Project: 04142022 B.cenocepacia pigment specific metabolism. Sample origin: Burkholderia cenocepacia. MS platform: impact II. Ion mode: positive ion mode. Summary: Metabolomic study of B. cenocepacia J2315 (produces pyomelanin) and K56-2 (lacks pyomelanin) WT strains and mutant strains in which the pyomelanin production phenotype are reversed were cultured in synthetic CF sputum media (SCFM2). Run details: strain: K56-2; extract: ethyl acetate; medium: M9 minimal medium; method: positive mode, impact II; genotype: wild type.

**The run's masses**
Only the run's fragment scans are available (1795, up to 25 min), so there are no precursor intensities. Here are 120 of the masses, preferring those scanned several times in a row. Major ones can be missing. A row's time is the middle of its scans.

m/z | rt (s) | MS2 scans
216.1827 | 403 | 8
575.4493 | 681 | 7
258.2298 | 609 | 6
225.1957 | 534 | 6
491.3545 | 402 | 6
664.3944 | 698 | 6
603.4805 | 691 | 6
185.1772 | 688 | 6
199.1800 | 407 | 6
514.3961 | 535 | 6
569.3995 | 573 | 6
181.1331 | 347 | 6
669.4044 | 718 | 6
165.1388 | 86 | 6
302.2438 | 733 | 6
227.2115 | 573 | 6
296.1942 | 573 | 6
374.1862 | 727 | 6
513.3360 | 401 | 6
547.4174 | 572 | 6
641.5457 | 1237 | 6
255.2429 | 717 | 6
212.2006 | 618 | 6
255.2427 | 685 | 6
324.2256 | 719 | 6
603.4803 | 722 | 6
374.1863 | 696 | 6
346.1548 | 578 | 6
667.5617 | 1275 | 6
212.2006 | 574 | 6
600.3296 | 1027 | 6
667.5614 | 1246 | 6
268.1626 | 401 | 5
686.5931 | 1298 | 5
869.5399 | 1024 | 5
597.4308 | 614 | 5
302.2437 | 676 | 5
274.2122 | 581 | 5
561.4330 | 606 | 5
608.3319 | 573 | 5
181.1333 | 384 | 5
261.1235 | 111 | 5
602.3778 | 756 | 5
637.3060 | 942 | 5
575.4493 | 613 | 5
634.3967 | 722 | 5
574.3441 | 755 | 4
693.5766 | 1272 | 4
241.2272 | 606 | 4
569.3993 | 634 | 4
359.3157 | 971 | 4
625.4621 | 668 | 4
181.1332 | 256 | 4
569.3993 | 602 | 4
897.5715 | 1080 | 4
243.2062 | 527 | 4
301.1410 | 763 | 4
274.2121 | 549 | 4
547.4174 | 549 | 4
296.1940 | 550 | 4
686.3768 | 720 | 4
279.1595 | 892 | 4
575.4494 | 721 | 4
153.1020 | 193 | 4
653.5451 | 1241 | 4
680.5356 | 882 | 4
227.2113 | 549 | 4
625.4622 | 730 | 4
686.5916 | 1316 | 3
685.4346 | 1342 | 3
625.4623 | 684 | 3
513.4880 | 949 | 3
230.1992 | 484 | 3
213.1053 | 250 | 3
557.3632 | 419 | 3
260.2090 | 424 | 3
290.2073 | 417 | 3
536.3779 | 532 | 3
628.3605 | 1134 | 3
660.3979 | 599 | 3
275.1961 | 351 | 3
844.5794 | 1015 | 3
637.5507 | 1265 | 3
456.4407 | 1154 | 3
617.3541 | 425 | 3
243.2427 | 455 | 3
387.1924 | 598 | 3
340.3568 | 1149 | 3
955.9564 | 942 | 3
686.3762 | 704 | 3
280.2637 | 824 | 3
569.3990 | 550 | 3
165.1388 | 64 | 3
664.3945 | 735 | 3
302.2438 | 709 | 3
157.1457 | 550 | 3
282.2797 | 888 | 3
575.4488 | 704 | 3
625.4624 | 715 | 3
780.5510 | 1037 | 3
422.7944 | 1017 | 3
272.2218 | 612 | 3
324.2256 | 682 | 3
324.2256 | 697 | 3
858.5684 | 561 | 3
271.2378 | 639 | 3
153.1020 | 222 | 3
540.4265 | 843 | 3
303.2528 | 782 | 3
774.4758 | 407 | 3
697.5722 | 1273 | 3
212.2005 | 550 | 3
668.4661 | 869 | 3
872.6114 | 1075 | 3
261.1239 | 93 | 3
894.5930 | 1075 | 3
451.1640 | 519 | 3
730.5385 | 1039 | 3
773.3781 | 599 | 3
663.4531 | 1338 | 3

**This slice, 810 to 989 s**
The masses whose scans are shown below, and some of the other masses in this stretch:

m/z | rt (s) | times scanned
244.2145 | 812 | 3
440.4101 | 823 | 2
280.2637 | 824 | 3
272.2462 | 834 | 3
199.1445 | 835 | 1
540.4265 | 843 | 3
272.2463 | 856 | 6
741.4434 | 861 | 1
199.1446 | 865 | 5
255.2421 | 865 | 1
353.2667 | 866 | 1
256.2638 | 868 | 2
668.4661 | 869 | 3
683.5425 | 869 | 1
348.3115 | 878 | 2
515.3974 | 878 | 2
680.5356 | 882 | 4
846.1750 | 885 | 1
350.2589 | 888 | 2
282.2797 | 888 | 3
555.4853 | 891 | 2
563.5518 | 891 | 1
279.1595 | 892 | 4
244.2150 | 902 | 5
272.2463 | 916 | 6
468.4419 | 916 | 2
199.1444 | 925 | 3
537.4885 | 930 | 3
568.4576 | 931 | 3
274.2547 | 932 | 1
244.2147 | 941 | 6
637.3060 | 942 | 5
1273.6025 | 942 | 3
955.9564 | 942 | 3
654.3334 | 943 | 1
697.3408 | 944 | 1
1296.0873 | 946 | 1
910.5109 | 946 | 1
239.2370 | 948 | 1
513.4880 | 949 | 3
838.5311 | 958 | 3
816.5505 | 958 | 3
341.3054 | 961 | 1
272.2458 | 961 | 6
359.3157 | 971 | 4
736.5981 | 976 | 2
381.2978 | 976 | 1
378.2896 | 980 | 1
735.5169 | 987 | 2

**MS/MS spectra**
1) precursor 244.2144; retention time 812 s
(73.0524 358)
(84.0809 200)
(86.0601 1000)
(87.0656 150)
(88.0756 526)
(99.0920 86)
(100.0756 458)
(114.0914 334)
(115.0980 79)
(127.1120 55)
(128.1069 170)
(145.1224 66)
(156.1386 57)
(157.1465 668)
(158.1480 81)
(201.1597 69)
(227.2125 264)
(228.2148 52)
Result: By mass alone: 99.0920 C5H11N2+. Tentative formulas, best first: C11H26N5O+, score 0.19.

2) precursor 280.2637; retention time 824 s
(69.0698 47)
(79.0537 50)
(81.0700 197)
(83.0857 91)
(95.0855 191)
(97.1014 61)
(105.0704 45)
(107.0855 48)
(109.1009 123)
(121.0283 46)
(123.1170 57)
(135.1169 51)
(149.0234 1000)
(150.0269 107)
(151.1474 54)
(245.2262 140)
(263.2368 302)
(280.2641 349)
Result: Ion formula C18H34NO+; adduct and structure open.

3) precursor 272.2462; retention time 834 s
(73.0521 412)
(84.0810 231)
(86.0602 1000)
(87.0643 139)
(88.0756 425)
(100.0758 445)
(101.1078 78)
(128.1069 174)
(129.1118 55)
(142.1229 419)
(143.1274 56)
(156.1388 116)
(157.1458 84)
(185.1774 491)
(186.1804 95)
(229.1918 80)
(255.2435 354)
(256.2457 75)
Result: By mass alone: 101.1078 C5H13N2+.

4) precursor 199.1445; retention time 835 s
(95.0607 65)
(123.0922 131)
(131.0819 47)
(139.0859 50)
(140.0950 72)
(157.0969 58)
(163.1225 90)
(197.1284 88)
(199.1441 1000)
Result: Ion C10H19N2O2+, likely [M+H]+ of C10H18N2O2; structure open. Confidence 0.85.
Possible structures for C10H18N2O2 [M+H]+ (probability): Cc1c(C(C)C)n(O)c(C(C)C)[n+]1[O-] 0.07; CC1CC(=NO)C(C(C)C)CC1=NO 0.04; not listed 0.89
Assigned peaks: 95.0607: C5H7N2+; 123.0922: C7H11N2+ (C3H8O2 lost); 131.0819: C5H11N2O2+ (C5H8 lost); 139.0859: C7H11N2O+ (C3H8O lost); 157.0969: C7H13N2O2+ (C3H6 lost); 163.1225: C10H15N2+ (2 H2O lost); 199.1441: C10H19N2O2+ (precursor)

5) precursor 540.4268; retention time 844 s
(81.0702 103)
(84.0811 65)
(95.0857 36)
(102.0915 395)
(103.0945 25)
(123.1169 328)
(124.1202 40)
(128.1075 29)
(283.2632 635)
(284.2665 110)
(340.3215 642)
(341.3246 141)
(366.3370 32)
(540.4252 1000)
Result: Ion C31H58NO6+, likely [M+H]+ of C31H57NO6; structure open. Confidence 0.80. Class: Fatty Acyls.
Possible structures for C31H57NO6 [M+H]+ (probability): CCCCCCCCCCCCCCCC(=O)OCCN1C(C)(C)CC(OC(=O)CCC(=O)O)CC1(C)C (in silico) 0.23; not listed 0.77
Assigned peaks: 81.0702: C6H9+; 84.0811: C5H10N+; 95.0857: C7H11+; 102.0915: C5H12NO+; 123.1169: C9H15+; 128.1075: C7H14NO+; 283.2632: C18H35O2+; 340.3215: C21H42NO2+; 366.3370: C23H44NO2+; 540.4252: C31H58NO6+ (precursor)

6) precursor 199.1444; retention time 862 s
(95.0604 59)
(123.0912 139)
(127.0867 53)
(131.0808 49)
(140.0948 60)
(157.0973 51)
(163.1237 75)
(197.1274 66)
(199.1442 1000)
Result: Ion C10H19N2O2+, likely [M+H]+ of C10H18N2O2; structure open. Confidence 0.85.
Possible structures for C10H18N2O2 [M+H]+ (probability): Cc1c(C(C)C)n(O)c(C(C)C)[n+]1[O-] 0.07; CC1CC(=NO)C(C(C)C)CC1=NO 0.04; not listed 0.89
Assigned peaks: 95.0604: C5H7N2+; 123.0912: C7H11N2+ (C3H8O2 lost); 127.0867: C6H11N2O+ (C4H8O lost); 131.0808: C5H11N2O2+ (C5H8 lost); 157.0973: C7H13N2O2+ (C3H6 lost); 163.1237: C10H15N2+ (2 H2O lost); 199.1442: C10H19N2O2+ (precursor)

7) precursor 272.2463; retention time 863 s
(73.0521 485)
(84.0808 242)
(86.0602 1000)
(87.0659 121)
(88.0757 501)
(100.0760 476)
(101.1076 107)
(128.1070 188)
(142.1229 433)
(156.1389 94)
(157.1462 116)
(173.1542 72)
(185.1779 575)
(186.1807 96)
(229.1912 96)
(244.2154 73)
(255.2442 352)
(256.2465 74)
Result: By mass alone: 101.1076 C5H13N2+.

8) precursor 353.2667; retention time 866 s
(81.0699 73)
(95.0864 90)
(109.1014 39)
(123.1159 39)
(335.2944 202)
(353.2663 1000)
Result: Best ion formula, uncertain: C19H38NaO4+. This ion alone may not settle the call. Confidence 0.77.
Assigned peaks: 81.0699: C6H9+; 95.0864: C7H11+; 109.1014: C8H13+; 123.1159: C9H15+; 353.2663: C19H38NaO4+ (precursor)

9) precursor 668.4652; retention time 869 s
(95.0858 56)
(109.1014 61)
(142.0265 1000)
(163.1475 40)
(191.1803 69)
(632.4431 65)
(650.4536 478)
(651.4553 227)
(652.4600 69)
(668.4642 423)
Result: Mass differences fit H2O to 650.4536. By mass alone: 109.1014 C8H13+, 95.0858 C7H11+. Tentative formulas, best first: C39H62N3O6+, score 0.09.

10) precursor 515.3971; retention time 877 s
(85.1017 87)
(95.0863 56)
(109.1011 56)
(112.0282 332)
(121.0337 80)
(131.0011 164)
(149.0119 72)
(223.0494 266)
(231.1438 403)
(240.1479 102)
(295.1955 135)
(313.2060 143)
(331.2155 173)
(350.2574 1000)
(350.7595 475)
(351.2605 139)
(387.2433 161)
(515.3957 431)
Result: By mass alone: 109.1011 C8H13+, 95.0863 C7H11+, 85.1017 C6H13+.

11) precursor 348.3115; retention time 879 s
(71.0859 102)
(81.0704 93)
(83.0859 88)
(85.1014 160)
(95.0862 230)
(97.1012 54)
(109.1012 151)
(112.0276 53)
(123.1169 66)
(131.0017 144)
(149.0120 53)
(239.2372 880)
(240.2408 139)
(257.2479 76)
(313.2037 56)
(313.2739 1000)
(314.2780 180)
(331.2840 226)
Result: Lipid MG 16:0 (C19H38O4, [M+NH4]+), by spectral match. Belongs to monoacylglycerol.
Assigned peaks: 71.0859: C5H11+; 81.0704: C6H9+; 83.0859: C6H11+; 85.1014: C6H13+; 95.0862: C7H11+; 97.1012: C7H13+; 109.1012: C8H13+; 123.1169: C9H15+; 239.2372: C16H31O+; 257.2479: C16H33O2+ (C3H9NO2 lost); 313.2739: C19H37O3+ (H2O + NH3 lost); 331.2840: C19H39O4+ (NH3 lost)

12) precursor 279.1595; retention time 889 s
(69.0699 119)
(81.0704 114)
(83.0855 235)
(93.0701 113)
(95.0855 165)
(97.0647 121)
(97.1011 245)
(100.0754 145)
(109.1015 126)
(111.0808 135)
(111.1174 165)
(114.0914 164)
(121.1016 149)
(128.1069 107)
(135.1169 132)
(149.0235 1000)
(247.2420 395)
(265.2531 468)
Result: Ion C16H23O4+, likely [M+H]+ of C16H22O4; structure open. Confidence 0.90.
Possible structures for C16H22O4 [M+H]+ (probability): Octyl hydrogen phthalate, CCCCCCCCOC(=O)c1ccccc1C(=O)O 0.07; 2-Methyl butyl propyl phthalate, CCCOC(=O)c1ccccc1C(=O)OCC(C)CC 0.03; not listed 0.90
Assigned peaks: 69.0699: C5H9+; 81.0704: C6H9+; 83.0855: C6H11+; 93.0701: C7H9+; 95.0855: C7H11+; 97.0647: C6H9O+; 97.1011: C7H13+; 109.1015: C8H13+; 111.0808: C7H11O+; 111.1174: C8H15+; 121.1016: C9H13+; 135.1169: C10H15+; 149.0235: C8H5O3+

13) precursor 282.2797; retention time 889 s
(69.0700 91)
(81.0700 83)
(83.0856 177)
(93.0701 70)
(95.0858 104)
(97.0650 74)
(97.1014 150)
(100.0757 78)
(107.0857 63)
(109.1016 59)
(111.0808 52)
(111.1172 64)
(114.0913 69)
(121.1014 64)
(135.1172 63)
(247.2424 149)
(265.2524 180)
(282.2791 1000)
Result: Lipid FA 18:1 amide (C18H35NO, [M+H]+), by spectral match. Class: fatty acid amide.
Assigned peaks: 69.0700: C5H9+; 81.0700: C6H9+; 83.0856: C6H11+; 93.0701: C7H9+; 95.0858: C7H11+; 97.1014: C7H13+; 100.0757: C5H10NO+; 107.0857: C8H11+; 109.1016: C8H13+; 111.1172: C8H15+; 114.0913: C6H12NO+; 121.1014: C9H13+; 135.1172: C10H15+; 247.2424: C18H31+ (H2O + NH3 lost); 265.2524: C18H33O+ (NH3 lost); 282.2791: C18H36NO+ (precursor)

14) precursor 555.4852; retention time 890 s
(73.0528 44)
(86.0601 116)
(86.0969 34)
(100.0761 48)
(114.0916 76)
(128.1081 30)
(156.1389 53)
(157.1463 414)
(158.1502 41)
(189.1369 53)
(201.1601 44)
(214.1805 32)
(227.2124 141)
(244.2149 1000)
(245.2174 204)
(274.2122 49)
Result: By mass alone: 156.1389 C9H18NO+, 86.0601 C4H8NO+. Tentative formulas, best first: C31H63N4O4+, score 0.14.

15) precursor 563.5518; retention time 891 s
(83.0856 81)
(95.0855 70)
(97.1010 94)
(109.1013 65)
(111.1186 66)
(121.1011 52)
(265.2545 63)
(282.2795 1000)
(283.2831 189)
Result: Elutes with scan 13, and the two masses fit one molecule, C18H35NO, as [M+H]+ there and [2M+H]+ here. So this ion is probably C36H71N2O2+.
Assigned peaks: 83.0856: C6H11+; 95.0855: C7H11+; 97.1010: C7H13+; 109.1013: C8H13+; 121.1011: C9H13+; 282.2795: C18H36NO+

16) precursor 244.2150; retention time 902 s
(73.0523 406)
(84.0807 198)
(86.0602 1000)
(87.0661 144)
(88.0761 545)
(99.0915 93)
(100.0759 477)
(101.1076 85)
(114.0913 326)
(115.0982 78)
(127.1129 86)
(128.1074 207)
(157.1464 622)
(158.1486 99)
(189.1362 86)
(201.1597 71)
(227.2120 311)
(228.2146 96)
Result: By mass alone: 101.1076 C5H13N2+.

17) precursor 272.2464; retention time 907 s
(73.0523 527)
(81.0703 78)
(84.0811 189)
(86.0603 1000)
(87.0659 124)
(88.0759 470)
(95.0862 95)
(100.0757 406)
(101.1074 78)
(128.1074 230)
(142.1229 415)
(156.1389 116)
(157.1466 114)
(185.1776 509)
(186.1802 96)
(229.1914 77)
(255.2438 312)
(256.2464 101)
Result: By mass alone: 101.1074 C5H13N2+.

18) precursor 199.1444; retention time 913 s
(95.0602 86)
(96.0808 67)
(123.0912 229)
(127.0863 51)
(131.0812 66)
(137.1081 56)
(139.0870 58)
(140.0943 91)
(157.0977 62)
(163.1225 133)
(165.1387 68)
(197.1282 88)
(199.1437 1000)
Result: Ion C10H19N2O2+, likely [M+H]+ of C10H18N2O2; structure open. Confidence 0.86.
Possible structures for C10H18N2O2 [M+H]+ (probability): Cc1c(C(C)C)n(O)c(C(C)C)[n+]1[O-] 0.07; CC1CC(=NO)C(C(C)C)CC1=NO 0.04; not listed 0.89
Assigned peaks: 95.0602: C5H7N2+; 96.0808: C6H10N+; 123.0912: C7H11N2+ (C3H8O2 lost); 127.0863: C6H11N2O+ (C4H8O lost); 131.0812: C5H11N2O2+ (C5H8 lost); 137.1081: C8H13N2+ (C2H6O2 lost); 139.0870: C7H11N2O+ (C3H8O lost); 157.0977: C7H13N2O2+ (C3H6 lost); 163.1225: C10H15N2+ (2 H2O lost); 199.1437: C10H19N2O2+ (precursor)

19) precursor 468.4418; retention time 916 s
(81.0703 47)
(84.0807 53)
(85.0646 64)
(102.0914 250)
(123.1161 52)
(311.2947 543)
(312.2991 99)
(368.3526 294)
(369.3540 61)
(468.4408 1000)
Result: [M+H]+ of C29H57NO3; a weak lead is CCCCCCCCCCCCCCCCCC(=O)OCCN1C(C)(C)CC(O)CC1(C)C or something close to it. Confidence 0.60. Class: Fatty Acyls.
Assigned peaks: 81.0703: C6H9+; 84.0807: C5H10N+; 85.0646: C5H9O+; 102.0914: C5H12NO+; 123.1161: C9H15+; 311.2947: C20H39O2+; 368.3526: C23H46NO2+; 468.4408: C29H58NO3+ (precursor)

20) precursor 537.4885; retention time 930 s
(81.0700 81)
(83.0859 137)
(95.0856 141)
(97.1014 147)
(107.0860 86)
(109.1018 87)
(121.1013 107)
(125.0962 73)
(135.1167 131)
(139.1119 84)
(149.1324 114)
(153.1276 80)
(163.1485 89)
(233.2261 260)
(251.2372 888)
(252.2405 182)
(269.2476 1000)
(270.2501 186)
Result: Ion formula C34H65O4+; adduct and structure open. Confidence 1.00. Class: Fatty Acyls.
Assigned peaks: 81.0700: C6H9+; 83.0859: C6H11+; 95.0856: C7H11+; 97.1014: C7H13+; 107.0860: C8H11+; 109.1018: C8H13+; 121.1013: C9H13+; 125.0962: C8H13O+; 135.1167: C10H15+; 139.1119: C9H15O+; 149.1324: C11H17+; 153.1276: C10H17O+; 163.1485: C12H19+; 233.2261: C17H29+; 251.2372: C17H31O+; 269.2476: C17H33O2+

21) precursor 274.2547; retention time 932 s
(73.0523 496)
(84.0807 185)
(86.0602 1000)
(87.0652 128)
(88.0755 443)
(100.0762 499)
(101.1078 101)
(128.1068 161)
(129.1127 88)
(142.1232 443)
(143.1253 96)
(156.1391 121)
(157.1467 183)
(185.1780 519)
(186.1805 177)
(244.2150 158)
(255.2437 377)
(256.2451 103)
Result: By mass alone: 84.0807 C5H10N+. Commonly read as 84.0807 (lysine or pipecolate immonium), though other structures fit.

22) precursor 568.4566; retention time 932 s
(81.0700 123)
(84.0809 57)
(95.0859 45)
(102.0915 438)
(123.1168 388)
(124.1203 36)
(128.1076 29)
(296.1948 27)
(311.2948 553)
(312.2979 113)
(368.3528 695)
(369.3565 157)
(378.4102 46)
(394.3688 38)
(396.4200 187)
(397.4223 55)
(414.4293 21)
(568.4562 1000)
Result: Ion C33H62NO6+, likely [M+H]+ of C33H61NO6; structure open. Confidence 0.95. Class: Fatty Acyls.
Possible structures for C33H61NO6 [M+H]+ (probability): CCCCCCCCCCCCCCCCCC(=O)OCCN1C(C)(C)CC(OC(=O)CCC(=O)O)CC1(C)C (in silico) 0.22; not listed 0.78
Assigned peaks: 81.0700: C6H9+; 84.0809: C5H10N+; 95.0859: C7H11+; 102.0915: C5H12NO+; 123.1168: C9H15+; 128.1076: C7H14NO+; 311.2948: C20H39O2+; 368.3528: C23H46NO2+; 378.4102: C26H52N+; 394.3688: C25H48NO2+; 396.4200: C26H54NO+; 568.4562: C33H62NO6+ (precursor)

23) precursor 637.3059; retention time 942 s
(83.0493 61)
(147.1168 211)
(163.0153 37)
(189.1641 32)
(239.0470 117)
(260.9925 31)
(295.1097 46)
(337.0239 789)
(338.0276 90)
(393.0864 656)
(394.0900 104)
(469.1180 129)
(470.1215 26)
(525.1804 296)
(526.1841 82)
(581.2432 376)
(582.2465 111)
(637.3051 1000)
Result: Best ion formula, uncertain: C33H51O8P2+. Confidence 0.58.
Possible structures for C33H50O8P2 [M+H]+ (probability): CC(C)(C)c1ccc(OP2(=O)OCC3(CO2)COP(=O)(Oc2ccc(C(C)(C)C)cc2C(C)(C)C)OC3)c(C(C)(C)C)c1 0.47; not listed 0.53
Assigned peaks: 83.0493: C5H7O+; 147.1168: C11H15+; 163.0153: C5H8O4P+; 189.1641: C14H21+; 239.0470: C11H12O4P+; 393.0864: C15H23O8P2+; 469.1180: C21H27O8P2+; 525.1804: C25H35O8P2+; 581.2432: C29H43O8P2+ (C4H8 lost); 637.3051: C33H51O8P2+ (precursor)

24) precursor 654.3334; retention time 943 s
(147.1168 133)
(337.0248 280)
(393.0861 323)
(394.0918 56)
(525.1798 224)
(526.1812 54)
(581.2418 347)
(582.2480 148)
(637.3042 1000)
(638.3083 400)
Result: Tentatively CC(C)(C)c1ccc(OP2(=O)OCC3(CO2)COP(=O)(Oc2ccc(C(C)(C)C)cc2C(C)(C)C)OC3)c(C(C)(C)C)c1 (C33H50O8P2, [M+NH4]+). A better scan would help confirm this. Confidence 0.57.
Possible structures for C33H50O8P2 [M+NH4]+ (probability): CC(C)(C)c1ccc(OP2(=O)OCC3(CO2)COP(=O)(Oc2ccc(C(C)(C)C)cc2C(C)(C)C)OC3)c(C(C)(C)C)c1 0.57; not listed 0.43
Assigned peaks: 147.1168: C11H15+; 393.0861: C15H23O8P2+; 525.1798: C25H35O8P2+; 581.2418: C29H43O8P2+ (C4H11N lost); 637.3042: C33H51O8P2+ (NH3 lost)

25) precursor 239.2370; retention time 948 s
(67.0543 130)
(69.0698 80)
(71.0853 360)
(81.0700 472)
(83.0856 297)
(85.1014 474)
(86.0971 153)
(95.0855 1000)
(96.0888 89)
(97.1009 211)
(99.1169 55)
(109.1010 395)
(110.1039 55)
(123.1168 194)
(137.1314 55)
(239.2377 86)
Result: Formula only (level 4): ion C16H31O+; adduct uncertain.
Assigned peaks: 67.0543: C5H7+; 69.0698: C5H9+; 71.0853: C5H11+; 81.0700: C6H9+; 83.0856: C6H11+; 85.1014: C6H13+; 95.0855: C7H11+; 97.1009: C7H13+; 99.1169: C7H15+; 109.1010: C8H13+; 123.1168: C9H15+; 137.1314: C10H17+; 239.2377: C16H31O+ (precursor)

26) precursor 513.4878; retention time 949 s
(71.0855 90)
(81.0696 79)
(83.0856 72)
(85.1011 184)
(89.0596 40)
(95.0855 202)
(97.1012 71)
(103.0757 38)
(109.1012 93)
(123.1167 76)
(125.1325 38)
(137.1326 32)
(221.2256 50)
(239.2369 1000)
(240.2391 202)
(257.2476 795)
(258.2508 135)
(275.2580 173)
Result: Ion formula C32H65O4+; adduct and structure open. Confidence 1.00. Class: Fatty Acyls.
Assigned peaks: 71.0855: C5H11+; 81.0696: C6H9+; 83.0856: C6H11+; 85.1011: C6H13+; 95.0855: C7H11+; 97.1012: C7H13+; 109.1012: C8H13+; 123.1167: C9H15+; 221.2256: C16H29+; 239.2369: C16H31O+; 257.2476: C16H33O2+; 275.2580: C16H35O3+

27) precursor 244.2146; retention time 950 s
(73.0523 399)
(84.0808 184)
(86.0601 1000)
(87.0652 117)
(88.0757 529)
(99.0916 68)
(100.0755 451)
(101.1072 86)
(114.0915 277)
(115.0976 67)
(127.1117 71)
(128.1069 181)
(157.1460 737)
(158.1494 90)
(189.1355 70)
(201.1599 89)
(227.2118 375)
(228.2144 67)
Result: By mass alone: 101.1072 C5H13N2+, 99.0916 C5H11N2+.

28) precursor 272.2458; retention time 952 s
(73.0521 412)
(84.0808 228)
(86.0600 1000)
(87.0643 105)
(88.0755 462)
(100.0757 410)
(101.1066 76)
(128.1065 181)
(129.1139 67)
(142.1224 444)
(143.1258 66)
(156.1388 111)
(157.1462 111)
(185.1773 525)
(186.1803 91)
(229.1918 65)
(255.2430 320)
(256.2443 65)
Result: Unassigned.

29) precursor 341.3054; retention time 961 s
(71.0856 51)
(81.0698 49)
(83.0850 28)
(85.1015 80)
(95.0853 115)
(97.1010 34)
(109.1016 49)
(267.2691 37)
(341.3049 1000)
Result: Ion formula C21H41O3+; adduct and structure open. Confidence 1.00. Class: Glycerolipids.
Assigned peaks: 71.0856: C5H11+; 81.0698: C6H9+; 83.0850: C6H11+; 85.1015: C6H13+; 95.0853: C7H11+; 97.1010: C7H13+; 109.1016: C8H13+; 267.2691: C18H35O+ (C3H6O2 lost); 341.3049: C21H41O3+ (precursor)

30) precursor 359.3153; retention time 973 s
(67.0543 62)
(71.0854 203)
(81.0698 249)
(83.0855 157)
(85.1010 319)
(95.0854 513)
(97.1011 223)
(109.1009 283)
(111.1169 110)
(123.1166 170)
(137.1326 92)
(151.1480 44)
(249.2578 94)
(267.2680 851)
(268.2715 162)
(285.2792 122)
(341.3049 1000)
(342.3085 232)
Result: [M+H]+ of MG 18:0, C21H42O4; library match, given at the level the spectrum supports. The spectrum gives chain length, not branching or attachment site. Compound class: monoacylglycerol.
Assigned peaks: 67.0543: C5H7+; 71.0854: C5H11+; 81.0698: C6H9+; 83.0855: C6H11+; 85.1010: C6H13+; 95.0854: C7H11+; 97.1011: C7H13+; 109.1009: C8H13+; 111.1169: C8H15+; 123.1166: C9H15+; 137.1326: C10H17+; 151.1480: C11H19+; 249.2578: C18H33+; 267.2680: C18H35O+ (C3H8O3 lost); 285.2792: C18H37O2+ (C3H6O2 lost); 341.3049: C21H41O3+ (H2O lost)

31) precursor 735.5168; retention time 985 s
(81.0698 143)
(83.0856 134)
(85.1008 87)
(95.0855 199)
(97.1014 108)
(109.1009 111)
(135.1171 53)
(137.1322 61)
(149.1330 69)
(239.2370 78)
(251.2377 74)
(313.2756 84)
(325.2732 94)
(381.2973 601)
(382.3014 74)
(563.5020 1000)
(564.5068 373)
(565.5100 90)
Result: Ion C39H76O10P+, likely [M+H]+ of C39H75O10P; structure open. Confidence 0.97. Class: Glycerophospholipids.
Assigned peaks: 81.0698: C6H9+; 83.0856: C6H11+; 85.1008: C6H13+; 95.0855: C7H11+; 97.1014: C7H13+; 109.1009: C8H13+; 135.1171: C10H15+; 137.1322: C10H17+; 149.1330: C11H17+; 239.2370: C16H31O+; 251.2377: C17H31O+; 313.2756: C19H37O3+; 325.2732: C20H37O3+; 381.2973: C23H41O4+; 563.5020: C36H67O4+

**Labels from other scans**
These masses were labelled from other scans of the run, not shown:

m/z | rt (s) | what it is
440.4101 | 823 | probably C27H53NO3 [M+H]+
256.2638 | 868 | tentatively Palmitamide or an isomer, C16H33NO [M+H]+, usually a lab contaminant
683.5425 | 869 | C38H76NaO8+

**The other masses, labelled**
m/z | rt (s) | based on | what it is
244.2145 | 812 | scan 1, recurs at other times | unknown (perhaps background, or a peak's tail)
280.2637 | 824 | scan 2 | probably C18H34NO+
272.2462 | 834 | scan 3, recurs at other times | unknown (perhaps background, or a peak's tail)
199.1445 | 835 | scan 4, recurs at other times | probably C10H18N2O2 [M+H]+ (perhaps background, or a peak's tail)
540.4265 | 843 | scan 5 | probably C31H57NO6 [M+H]+
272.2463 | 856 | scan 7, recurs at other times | unknown (perhaps background, or a peak's tail)
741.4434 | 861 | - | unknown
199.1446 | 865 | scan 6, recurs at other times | probably C10H18N2O2 [M+H]+ (perhaps background, or a peak's tail)
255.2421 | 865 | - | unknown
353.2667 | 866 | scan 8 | tentatively C19H38NaO4+
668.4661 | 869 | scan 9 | unknown
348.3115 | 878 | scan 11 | putatively MG 16:0, C19H38O4 [M+NH4]+
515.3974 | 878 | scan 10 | unknown
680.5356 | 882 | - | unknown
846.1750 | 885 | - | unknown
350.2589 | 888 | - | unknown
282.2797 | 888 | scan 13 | putatively FA 18:1 amide, C18H35NO [M+H]+, usually a lab contaminant
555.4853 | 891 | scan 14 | unknown
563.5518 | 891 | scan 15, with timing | probably [2M+H]+ of the molecule that gives 282.2797 (putatively FA 18:1 amide), usually a lab contaminant
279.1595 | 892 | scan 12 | probably C16H22O4 [M+H]+
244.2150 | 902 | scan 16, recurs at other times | unknown (perhaps background, or a peak's tail)
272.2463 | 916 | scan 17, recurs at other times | unknown (perhaps background, or a peak's tail)
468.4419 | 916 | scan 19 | tentatively CCCCCCCCCCCCCCCCCC(=O)OCCN1C(C)(C)CC(O)CC1(C)C or an isomer, C29H57NO3 [M+H]+, usually a lab contaminant
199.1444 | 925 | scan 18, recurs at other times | probably C10H18N2O2 [M+H]+ (perhaps background, or a peak's tail)
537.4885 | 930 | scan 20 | C34H65O4+
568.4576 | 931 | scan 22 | probably C33H61NO6 [M+H]+
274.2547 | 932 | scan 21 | unknown
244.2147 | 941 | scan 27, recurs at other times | unknown (perhaps background, or a peak's tail)
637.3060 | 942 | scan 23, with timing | probably [M+H]+ of the molecule that gives 654.3334 (C33H50O8P2), usually a lab contaminant
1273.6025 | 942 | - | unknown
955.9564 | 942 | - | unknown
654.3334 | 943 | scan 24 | tentatively CC(C)(C)c1ccc(OP2(=O)OCC3(CO2)COP(=O)(Oc2ccc(C(C)(C)C)cc2C(C)(C)C)OC3)c(C(C)(C)C)c1, C33H50O8P2 [M+NH4]+, usually a lab contaminant
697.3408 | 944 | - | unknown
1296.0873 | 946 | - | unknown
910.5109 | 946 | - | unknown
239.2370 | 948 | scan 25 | C16H31O+
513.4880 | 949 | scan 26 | C32H65O4+
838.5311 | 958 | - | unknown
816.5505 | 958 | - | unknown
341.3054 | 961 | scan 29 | C21H41O3+
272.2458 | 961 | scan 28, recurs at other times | unknown (perhaps background, or a peak's tail)
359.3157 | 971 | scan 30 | putatively MG 18:0, C21H42O4 [M+H]+
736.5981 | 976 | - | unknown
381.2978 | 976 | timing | probably [M+Na]+ of the molecule that gives 359.3157 (putatively MG 18:0)
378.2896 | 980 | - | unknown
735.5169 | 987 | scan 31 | probably C39H75O10P [M+H]+

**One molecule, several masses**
- At 888 s, 2 masses probably come from one molecule, putatively FA 18:1 amide (C18H35NO), usually a lab contaminant: 282.2797 [M+H]+ and 563.5518 [2M+H]+.
- At 943 s, 2 masses probably come from one molecule, tentatively CC(C)(C)c1ccc(OP2(=O)OCC3(CO2)COP(=O)(Oc2ccc(C(C)(C)C)cc2C(C)(C)C)OC3)c(C(C)(C)C)c1 (C33H50O8P2), usually a lab contaminant: 654.3334 [M+NH4]+ and 637.3060 [M+H]+.
- At 971 s, 2 masses probably come from one molecule, putatively MG 18:0 (C21H42O4): 359.3157 [M+H]+ and 381.2978 [M+Na]+.